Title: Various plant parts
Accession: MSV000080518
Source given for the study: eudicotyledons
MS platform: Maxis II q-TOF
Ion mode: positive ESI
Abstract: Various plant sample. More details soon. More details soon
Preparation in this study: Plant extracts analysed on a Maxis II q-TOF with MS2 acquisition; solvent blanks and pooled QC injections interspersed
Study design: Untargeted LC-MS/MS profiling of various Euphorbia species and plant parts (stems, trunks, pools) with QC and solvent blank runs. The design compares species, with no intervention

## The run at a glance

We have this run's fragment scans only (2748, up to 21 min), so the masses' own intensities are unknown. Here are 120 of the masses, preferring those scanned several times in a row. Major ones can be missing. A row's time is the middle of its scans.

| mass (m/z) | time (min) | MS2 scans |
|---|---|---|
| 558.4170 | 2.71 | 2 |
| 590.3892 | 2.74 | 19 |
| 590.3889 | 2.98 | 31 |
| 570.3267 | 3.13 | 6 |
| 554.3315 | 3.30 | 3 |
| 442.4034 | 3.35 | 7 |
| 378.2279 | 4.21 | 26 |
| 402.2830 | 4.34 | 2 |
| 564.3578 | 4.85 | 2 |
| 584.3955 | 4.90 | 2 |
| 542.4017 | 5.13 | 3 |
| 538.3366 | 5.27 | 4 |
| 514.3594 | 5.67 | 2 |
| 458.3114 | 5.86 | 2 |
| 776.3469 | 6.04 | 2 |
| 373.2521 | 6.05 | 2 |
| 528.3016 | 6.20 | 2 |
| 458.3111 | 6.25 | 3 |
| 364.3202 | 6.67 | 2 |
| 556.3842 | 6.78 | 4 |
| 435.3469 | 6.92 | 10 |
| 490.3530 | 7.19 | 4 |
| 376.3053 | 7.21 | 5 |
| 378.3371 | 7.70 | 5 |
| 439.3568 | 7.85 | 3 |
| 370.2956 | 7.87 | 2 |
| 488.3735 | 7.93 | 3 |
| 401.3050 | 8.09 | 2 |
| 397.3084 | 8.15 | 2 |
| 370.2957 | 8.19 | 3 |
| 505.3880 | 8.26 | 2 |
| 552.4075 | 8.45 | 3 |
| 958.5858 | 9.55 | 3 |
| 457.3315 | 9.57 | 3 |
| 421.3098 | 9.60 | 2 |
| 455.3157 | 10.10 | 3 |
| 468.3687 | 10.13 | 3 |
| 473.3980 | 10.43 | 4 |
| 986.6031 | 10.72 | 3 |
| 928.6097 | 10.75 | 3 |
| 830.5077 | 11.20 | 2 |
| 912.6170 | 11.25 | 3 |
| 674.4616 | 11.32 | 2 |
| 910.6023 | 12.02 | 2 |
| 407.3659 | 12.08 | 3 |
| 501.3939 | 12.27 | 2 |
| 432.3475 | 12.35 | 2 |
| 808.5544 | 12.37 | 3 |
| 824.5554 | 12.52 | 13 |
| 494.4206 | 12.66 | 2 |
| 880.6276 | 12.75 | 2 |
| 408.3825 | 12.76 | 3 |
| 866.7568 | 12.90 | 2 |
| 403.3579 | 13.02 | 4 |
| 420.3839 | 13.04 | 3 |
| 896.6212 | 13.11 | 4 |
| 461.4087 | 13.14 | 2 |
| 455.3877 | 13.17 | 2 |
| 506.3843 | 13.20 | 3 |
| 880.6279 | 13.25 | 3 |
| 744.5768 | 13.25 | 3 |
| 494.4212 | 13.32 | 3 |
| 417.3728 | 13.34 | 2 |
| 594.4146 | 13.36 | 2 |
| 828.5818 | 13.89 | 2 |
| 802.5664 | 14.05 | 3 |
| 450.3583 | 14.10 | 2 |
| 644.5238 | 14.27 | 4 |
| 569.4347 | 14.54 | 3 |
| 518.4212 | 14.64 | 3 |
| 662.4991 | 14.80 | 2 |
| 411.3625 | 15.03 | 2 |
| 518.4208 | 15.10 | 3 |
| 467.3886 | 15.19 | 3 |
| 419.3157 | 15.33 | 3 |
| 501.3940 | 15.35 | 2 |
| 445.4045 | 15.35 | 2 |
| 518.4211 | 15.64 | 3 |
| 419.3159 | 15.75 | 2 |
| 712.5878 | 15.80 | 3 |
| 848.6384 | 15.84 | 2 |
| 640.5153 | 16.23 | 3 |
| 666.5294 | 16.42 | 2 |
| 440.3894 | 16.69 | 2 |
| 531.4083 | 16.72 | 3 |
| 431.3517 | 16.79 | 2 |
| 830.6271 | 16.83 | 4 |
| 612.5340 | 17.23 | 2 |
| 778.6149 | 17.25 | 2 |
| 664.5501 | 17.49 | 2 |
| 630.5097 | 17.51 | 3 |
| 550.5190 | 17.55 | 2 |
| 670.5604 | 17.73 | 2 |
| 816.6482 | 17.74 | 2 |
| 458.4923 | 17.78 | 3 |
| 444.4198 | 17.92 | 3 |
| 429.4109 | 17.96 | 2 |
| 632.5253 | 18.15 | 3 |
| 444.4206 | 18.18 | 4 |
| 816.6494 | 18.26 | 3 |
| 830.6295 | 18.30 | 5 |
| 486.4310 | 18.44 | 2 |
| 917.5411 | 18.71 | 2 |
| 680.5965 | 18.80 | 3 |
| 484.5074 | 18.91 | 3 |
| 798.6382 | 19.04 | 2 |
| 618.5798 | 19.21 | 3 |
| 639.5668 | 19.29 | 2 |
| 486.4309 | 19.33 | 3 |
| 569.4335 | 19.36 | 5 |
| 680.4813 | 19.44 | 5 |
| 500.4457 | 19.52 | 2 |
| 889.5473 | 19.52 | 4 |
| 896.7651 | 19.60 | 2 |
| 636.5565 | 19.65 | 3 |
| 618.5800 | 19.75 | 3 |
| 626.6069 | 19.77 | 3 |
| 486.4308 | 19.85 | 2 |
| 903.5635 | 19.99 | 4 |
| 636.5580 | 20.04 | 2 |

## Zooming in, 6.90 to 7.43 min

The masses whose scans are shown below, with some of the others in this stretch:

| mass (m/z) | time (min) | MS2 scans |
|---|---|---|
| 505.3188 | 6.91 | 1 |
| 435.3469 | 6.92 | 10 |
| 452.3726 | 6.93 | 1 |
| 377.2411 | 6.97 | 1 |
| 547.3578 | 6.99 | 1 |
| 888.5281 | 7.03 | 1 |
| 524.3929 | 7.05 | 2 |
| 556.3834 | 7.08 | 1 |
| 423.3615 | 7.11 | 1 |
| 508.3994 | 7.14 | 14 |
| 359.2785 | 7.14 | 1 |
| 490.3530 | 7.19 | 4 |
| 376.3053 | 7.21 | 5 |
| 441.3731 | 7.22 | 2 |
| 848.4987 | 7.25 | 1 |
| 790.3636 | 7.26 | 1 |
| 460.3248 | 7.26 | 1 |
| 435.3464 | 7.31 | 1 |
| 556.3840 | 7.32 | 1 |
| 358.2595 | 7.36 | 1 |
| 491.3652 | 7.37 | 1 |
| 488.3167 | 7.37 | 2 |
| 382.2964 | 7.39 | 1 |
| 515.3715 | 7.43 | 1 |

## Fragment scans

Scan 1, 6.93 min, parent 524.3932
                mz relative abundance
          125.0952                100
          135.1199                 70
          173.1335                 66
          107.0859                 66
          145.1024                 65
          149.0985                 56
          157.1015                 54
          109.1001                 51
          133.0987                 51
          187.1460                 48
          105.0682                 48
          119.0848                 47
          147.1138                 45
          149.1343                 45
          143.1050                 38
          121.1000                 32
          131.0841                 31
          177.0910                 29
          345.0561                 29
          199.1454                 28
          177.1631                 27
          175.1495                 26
Best ion formula, uncertain: C30H54NO6+. This scan alone may not settle the call.

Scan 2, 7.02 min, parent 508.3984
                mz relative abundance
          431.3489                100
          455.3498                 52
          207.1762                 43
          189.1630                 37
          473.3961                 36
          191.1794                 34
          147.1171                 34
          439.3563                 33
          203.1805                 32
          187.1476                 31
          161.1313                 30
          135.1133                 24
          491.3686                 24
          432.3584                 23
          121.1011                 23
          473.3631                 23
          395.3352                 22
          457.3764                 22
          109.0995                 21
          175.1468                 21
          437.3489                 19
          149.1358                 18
Composition C30H54NO5+; not identified further. This scan alone may not settle the call.

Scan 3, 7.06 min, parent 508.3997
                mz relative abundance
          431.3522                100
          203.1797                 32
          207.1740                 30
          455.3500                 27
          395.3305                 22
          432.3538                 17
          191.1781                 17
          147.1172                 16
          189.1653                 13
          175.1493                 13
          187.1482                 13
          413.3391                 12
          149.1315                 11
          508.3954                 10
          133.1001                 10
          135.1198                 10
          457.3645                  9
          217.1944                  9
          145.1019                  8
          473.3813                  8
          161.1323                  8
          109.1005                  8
Likely formula C30H50O5 ([M+NH4]+, ion C30H54NO5+). Estimated probability 0.94.
Peak assignments: 508.3954: C30H54NO5+ (precursor) | 455.3500: C30H47O3+ | 431.3522: C28H47O3+ | 395.3305: C28H43O+ | 217.1944: C16H25+ | 207.1740: C14H23O+ | 187.1482: C14H19+ | 145.1019: C11H13+ | 109.1005: C8H13+

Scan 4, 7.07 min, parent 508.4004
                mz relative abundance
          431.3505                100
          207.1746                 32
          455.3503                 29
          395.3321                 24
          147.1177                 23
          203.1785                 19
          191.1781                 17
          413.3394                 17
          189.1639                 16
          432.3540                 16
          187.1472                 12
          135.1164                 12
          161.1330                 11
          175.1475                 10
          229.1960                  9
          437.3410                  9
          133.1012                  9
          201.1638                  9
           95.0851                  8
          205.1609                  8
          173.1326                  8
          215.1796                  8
Likely formula C30H50O5 ([M+NH4]+, ion C30H54NO5+). Estimated probability 0.94.
Peak assignments: 455.3503: C30H47O3+ | 437.3410: C30H45O2+ | 431.3505: C28H47O3+ | 395.3321: C28H43O+ | 229.1960: C17H25+ | 215.1796: C16H23+ | 207.1746: C14H23O+ | 201.1638: C15H21+ | 189.1639: C14H21+ | 187.1472: C14H19+ | 173.1326: C13H17+ | 95.0851: C7H11+

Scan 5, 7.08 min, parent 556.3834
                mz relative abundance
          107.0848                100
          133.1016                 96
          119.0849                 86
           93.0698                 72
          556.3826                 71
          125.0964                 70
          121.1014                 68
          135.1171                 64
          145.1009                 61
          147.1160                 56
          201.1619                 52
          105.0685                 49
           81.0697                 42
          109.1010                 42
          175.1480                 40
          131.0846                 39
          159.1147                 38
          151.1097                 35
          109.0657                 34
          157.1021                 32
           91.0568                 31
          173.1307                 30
Likely formula C30H50O8 ([M+NH4]+, ion C30H54NO8+). Estimated probability 0.95. Class: Prenol lipids.
Peak assignments: 556.3826: C30H54NO8+ (precursor) | 157.1021: C12H13+ | 145.1009: C11H13+ | 131.0846: C10H11+ | 125.0964: C8H13O+ | 119.0849: C9H11+ | 109.1010: C8H13+ | 109.0657: C7H9O+ | 107.0848: C8H11+ | 93.0698: C7H9+ | 81.0697: C6H9+

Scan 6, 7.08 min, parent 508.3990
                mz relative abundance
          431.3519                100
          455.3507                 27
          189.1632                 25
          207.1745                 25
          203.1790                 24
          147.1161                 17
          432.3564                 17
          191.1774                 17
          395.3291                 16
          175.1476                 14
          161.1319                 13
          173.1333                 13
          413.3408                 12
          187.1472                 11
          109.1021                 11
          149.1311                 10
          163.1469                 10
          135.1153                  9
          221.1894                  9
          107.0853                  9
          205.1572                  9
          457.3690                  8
Likely formula C30H50O5 ([M+NH4]+, ion C30H54NO5+). Estimated probability 0.94.
Peak assignments: 455.3507: C30H47O3+ | 431.3519: C28H47O3+ | 413.3408: C28H45O2+ | 395.3291: C28H43O+ | 221.1894: C15H25O+ | 207.1745: C14H23O+ | 189.1632: C14H21+ | 187.1472: C14H19+ | 173.1333: C13H17+ | 109.1021: C8H13+ | 107.0853: C8H11+

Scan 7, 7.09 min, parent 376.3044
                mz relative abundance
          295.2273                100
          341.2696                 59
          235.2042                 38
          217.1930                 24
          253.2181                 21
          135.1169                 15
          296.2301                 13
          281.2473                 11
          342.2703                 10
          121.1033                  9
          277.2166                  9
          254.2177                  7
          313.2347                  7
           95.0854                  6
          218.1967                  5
Likely formula C20H38O5 ([M+NH4]+, ion C20H42NO5+). Estimated probability 0.98. Class: Fatty Acyls.
Peak assignments: 341.2696: C20H37O4+ | 295.2273: C18H31O3+ | 281.2473: C18H33O2+ | 277.2166: C18H29O2+ | 95.0854: C7H11+

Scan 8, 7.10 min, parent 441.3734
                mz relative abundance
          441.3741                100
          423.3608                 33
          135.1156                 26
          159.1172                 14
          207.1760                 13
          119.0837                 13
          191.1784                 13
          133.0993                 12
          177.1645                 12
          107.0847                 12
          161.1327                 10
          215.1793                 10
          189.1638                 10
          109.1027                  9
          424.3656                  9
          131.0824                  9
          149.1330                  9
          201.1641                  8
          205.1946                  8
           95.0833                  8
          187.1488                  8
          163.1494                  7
Composition C30H49O2+; not identified further.

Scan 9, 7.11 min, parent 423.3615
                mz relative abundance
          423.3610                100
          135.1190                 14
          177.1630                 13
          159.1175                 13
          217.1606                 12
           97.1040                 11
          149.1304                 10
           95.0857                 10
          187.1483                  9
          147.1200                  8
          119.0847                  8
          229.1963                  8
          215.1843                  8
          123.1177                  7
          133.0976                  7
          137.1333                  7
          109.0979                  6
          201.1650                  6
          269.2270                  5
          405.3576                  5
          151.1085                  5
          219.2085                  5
Best ion formula, uncertain: C30H47O+.

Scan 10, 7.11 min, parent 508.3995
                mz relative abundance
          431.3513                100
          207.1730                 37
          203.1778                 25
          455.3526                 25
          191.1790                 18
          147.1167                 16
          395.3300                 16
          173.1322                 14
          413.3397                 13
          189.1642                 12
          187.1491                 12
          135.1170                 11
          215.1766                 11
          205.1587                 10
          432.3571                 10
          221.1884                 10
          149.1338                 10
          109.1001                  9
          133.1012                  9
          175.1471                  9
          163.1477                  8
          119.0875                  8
Likely formula C30H50O5 ([M+NH4]+, ion C30H54NO5+). Estimated probability 0.94.
Peak assignments: 455.3526: C30H47O3+ | 431.3513: C28H47O3+ | 413.3397: C28H45O2+ | 395.3300: C28H43O+ | 205.1587: C14H21O+ | 191.1790: C14H23+ | 189.1642: C14H21+ | 173.1322: C13H17+

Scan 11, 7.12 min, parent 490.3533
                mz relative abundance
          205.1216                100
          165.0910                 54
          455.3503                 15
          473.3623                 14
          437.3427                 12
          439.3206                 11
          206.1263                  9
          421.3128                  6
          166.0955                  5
Likely formula C29H44O5 ([M+NH4]+, ion C29H48NO5+). Estimated probability 0.86. Class: Prenol lipids.
Peak assignments: 205.1216: C13H17O2+ | 165.0910: C10H13O2+

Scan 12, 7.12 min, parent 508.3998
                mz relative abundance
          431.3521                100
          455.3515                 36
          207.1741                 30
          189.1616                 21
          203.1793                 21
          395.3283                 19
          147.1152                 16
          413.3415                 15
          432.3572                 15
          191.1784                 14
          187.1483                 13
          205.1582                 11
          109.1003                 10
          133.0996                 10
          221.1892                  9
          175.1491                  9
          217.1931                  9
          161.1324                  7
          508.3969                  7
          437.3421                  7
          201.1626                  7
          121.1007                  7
Likely formula C30H50O5 ([M+NH4]+, ion C30H54NO5+). Estimated probability 0.94.
Peak assignments: 508.3969: C30H54NO5+ (precursor) | 455.3515: C30H47O3+ | 437.3421: C30H45O2+ | 431.3521: C28H47O3+ | 413.3415: C28H45O2+ | 221.1892: C15H25O+ | 207.1741: C14H23O+ | 205.1582: C14H21O+ | 191.1784: C14H23+ | 187.1483: C14H19+ | 109.1003: C8H13+

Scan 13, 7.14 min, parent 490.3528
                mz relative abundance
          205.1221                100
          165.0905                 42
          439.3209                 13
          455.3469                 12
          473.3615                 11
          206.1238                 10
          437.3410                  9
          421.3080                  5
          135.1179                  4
Likely formula C29H44O5 ([M+NH4]+, ion C29H48NO5+). Estimated probability 0.86. Class: Prenol lipids.
Peak assignments: 205.1221: C13H17O2+ | 165.0905: C10H13O2+

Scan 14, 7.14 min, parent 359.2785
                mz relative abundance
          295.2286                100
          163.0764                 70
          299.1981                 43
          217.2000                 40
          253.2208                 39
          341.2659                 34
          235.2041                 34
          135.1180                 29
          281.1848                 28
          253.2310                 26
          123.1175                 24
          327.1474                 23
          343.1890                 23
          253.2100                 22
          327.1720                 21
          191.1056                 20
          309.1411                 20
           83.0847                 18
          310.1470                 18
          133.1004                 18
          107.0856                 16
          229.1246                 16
Comes out with scan 7, and together they fit one molecule, C20H38O5, as [M+NH4]+ there and [M+H]+ here. That would make the ion C20H39O5+.

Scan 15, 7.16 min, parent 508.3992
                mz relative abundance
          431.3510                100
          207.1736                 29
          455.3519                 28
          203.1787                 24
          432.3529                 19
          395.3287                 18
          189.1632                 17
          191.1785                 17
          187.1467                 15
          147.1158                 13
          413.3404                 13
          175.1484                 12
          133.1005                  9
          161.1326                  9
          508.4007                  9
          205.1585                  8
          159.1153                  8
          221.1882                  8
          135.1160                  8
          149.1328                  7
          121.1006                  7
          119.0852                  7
Likely formula C30H50O5 ([M+NH4]+, ion C30H54NO5+). Estimated probability 0.94.
Peak assignments: 508.4007: C30H54NO5+ (precursor) | 455.3519: C30H47O3+ | 431.3510: C28H47O3+ | 413.3404: C28H45O2+ | 207.1736: C14H23O+ | 205.1585: C14H21O+ | 191.1785: C14H23+ | 189.1632: C14H21+ | 119.0852: C9H11+

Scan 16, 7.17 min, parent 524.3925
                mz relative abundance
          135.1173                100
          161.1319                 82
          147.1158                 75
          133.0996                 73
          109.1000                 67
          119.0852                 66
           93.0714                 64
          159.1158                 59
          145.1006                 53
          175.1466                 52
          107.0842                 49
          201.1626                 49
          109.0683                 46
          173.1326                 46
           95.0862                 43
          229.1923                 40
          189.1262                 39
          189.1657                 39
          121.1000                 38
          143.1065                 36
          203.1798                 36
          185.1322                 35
Best ion formula, uncertain: C30H54NO6+. This scan alone may not settle the call.

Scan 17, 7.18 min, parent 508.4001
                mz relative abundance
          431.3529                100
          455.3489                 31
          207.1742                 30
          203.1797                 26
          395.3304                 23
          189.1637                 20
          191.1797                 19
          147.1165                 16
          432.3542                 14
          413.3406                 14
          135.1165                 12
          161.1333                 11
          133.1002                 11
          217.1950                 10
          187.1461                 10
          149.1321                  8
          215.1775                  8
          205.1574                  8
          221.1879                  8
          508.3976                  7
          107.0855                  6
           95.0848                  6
Likely formula C30H50O5 ([M+NH4]+, ion C30H54NO5+). Estimated probability 0.94.
Peak assignments: 508.3976: C30H54NO5+ (precursor) | 431.3529: C28H47O3+ | 413.3406: C28H45O2+ | 395.3304: C28H43O+ | 217.1950: C16H25+ | 207.1742: C14H23O+ | 191.1797: C14H23+ | 189.1637: C14H21+ | 107.0855: C8H11+ | 95.0848: C7H11+

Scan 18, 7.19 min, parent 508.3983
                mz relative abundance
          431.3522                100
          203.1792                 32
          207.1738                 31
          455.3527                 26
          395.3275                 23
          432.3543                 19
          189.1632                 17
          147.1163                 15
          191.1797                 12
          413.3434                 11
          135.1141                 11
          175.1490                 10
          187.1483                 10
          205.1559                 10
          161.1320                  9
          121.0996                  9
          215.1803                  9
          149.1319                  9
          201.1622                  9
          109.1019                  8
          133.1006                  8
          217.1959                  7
Likely formula C30H50O5 ([M+NH4]+, ion C30H54NO5+). Estimated probability 0.94.
Peak assignments: 455.3527: C30H47O3+ | 431.3522: C28H47O3+ | 217.1959: C16H25+ | 215.1803: C16H23+ | 207.1738: C14H23O+ | 191.1797: C14H23+ | 189.1632: C14H21+ | 187.1483: C14H19+ | 109.1019: C8H13+

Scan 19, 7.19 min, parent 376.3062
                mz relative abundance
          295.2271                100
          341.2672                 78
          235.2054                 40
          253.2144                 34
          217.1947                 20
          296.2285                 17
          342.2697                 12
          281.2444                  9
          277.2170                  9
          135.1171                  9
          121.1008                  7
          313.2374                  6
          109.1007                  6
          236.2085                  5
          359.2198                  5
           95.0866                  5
Likely formula C20H38O5 ([M+NH4]+, ion C20H42NO5+). Estimated probability 0.99. Class: Fatty Acyls.
Peak assignments: 341.2672: C20H37O4+ | 313.2374: C18H33O4+ | 295.2271: C18H31O3+ | 277.2170: C18H29O2+ | 109.1007: C8H13+

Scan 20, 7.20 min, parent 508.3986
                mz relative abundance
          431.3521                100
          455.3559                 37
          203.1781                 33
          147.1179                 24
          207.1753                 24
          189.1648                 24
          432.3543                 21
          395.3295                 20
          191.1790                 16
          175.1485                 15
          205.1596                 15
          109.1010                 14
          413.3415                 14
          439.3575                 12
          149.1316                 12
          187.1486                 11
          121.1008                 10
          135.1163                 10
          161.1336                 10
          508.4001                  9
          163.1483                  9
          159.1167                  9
Likely formula C30H50O5 ([M+NH4]+, ion C30H54NO5+). Estimated probability 0.94.
Peak assignments: 508.4001: C30H54NO5+ (precursor) | 431.3521: C28H47O3+ | 413.3415: C28H45O2+ | 395.3295: C28H43O+ | 205.1596: C14H21O+ | 191.1790: C14H23+ | 187.1486: C14H19+ | 109.1010: C8H13+

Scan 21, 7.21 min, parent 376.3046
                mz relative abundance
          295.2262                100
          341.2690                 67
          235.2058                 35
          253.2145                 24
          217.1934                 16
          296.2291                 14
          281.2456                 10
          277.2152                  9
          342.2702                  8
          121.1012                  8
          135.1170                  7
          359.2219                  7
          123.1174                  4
Likely formula C20H38O5 ([M+NH4]+, ion C20H42NO5+). Estimated probability 0.99. Class: Fatty Acyls.
Peak assignments: 341.2690: C20H37O4+ | 295.2262: C18H31O3+ | 277.2152: C18H29O2+

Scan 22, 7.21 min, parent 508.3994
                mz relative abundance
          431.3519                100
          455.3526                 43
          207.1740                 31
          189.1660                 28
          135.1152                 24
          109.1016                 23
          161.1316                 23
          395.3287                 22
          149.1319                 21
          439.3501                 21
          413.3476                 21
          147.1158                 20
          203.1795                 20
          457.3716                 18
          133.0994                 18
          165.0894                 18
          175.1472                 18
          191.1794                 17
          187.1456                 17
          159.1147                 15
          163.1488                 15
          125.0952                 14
Likely formula C30H50O5 ([M+NH4]+, ion C30H54NO5+). This scan alone may not settle the call. Estimated probability 0.93.
Peak assignments: 455.3526: C30H47O3+ | 431.3519: C28H47O3+ | 207.1740: C14H23O+ | 191.1794: C14H23+ | 125.0952: C8H13O+ | 109.1016: C8H13+

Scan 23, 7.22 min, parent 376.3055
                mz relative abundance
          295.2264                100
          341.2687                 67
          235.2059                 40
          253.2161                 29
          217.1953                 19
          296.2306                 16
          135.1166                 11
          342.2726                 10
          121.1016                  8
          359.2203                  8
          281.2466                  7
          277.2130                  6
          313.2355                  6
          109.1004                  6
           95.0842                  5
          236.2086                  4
Likely formula C20H38O5 ([M+NH4]+, ion C20H42NO5+). Estimated probability 0.99. Class: Fatty Acyls.
Peak assignments: 341.2687: C20H37O4+ | 295.2264: C18H31O3+ | 281.2466: C18H33O2+ | 109.1004: C8H13+

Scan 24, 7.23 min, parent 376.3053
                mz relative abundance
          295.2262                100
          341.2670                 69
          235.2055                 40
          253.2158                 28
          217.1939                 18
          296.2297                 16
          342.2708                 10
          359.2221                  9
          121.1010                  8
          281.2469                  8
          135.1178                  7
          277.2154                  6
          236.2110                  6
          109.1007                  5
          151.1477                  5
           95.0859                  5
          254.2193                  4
Likely formula C20H38O5 ([M+NH4]+, ion C20H42NO5+). Estimated probability 0.99. Class: Fatty Acyls.
Peak assignments: 341.2670: C20H37O4+ | 295.2262: C18H31O3+ | 281.2469: C18H33O2+ | 277.2154: C18H29O2+ | 151.1477: C11H19+ | 109.1007: C8H13+ | 95.0859: C7H11+

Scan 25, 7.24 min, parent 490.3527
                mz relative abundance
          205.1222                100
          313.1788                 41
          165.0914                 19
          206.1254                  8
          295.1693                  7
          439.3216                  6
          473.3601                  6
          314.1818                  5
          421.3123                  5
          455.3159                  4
Likely formula C29H44O5 ([M+NH4]+, ion C29H48NO5+). Estimated probability 0.83.
Peak assignments: 455.3159: C29H43O4+ | 205.1222: C13H17O2+ | 165.0914: C10H13O2+

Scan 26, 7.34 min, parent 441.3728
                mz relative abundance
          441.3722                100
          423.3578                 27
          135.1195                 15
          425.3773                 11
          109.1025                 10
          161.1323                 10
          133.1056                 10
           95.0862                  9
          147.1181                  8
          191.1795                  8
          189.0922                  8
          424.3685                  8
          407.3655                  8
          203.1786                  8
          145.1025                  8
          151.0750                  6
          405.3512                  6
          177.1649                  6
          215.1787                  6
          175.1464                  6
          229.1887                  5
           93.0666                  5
Composition C30H49O2+; not identified further.

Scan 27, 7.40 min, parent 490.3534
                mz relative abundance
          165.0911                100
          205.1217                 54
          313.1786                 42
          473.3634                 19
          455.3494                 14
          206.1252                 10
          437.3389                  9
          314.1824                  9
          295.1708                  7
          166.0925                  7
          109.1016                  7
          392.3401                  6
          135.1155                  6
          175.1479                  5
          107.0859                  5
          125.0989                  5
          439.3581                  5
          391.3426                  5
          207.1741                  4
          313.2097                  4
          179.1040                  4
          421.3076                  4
Likely formula C29H44O5 ([M+NH4]+, ion C29H48NO5+). Estimated probability 0.82.
Peak assignments: 207.1741: C14H23O+ | 205.1217: C13H17O2+ | 165.0911: C10H13O2+ | 109.1016: C8H13+ | 107.0859: C8H11+
Chance of each structure for C29H44O5 [M+NH4]+: COc1cc(C)c(OC)c(CC=C(C)CC(=O)CC2(C)CCCC2(C)C(=O)CCC(C)(C)O)c1 29% | something else 71%

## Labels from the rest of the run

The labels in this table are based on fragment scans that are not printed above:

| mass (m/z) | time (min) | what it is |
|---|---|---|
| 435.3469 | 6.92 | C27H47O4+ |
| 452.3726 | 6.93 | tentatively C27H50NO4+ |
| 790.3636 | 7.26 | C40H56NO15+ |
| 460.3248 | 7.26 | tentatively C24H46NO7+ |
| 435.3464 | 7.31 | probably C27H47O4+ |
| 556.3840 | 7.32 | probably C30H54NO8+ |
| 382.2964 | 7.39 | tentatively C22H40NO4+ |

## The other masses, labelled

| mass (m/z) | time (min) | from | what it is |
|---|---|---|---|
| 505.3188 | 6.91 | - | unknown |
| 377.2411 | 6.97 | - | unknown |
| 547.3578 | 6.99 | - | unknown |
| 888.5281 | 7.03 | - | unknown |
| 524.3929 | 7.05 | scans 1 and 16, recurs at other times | tentatively C30H54NO6+ (perhaps background, or a peak's tail) |
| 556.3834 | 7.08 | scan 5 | probably C30H50O8 [M+NH4]+ |
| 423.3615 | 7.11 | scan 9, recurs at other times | tentatively C30H47O+ (perhaps background, or a peak's tail) |
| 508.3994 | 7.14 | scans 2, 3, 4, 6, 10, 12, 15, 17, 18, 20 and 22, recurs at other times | probably C30H50O5 [M+NH4]+ (perhaps background, or a peak's tail) |
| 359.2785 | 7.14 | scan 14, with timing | probably [M+H]+ of the molecule that gives 376.3053 (C20H38O5) |
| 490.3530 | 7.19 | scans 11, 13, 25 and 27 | probably C29H44O5 [M+NH4]+ |
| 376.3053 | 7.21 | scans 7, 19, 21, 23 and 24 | probably C20H38O5 [M+NH4]+ |
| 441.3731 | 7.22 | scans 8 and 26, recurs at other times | probably C30H49O2+ (perhaps background, or a peak's tail) |
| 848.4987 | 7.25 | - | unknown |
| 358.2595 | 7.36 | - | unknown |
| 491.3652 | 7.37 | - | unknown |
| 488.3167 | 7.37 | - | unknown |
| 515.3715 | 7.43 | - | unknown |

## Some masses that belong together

- At 7.21 min, 2 masses probably come from one molecule, C20H38O5: 376.3053 [M+NH4]+ and 359.2785 [M+H]+.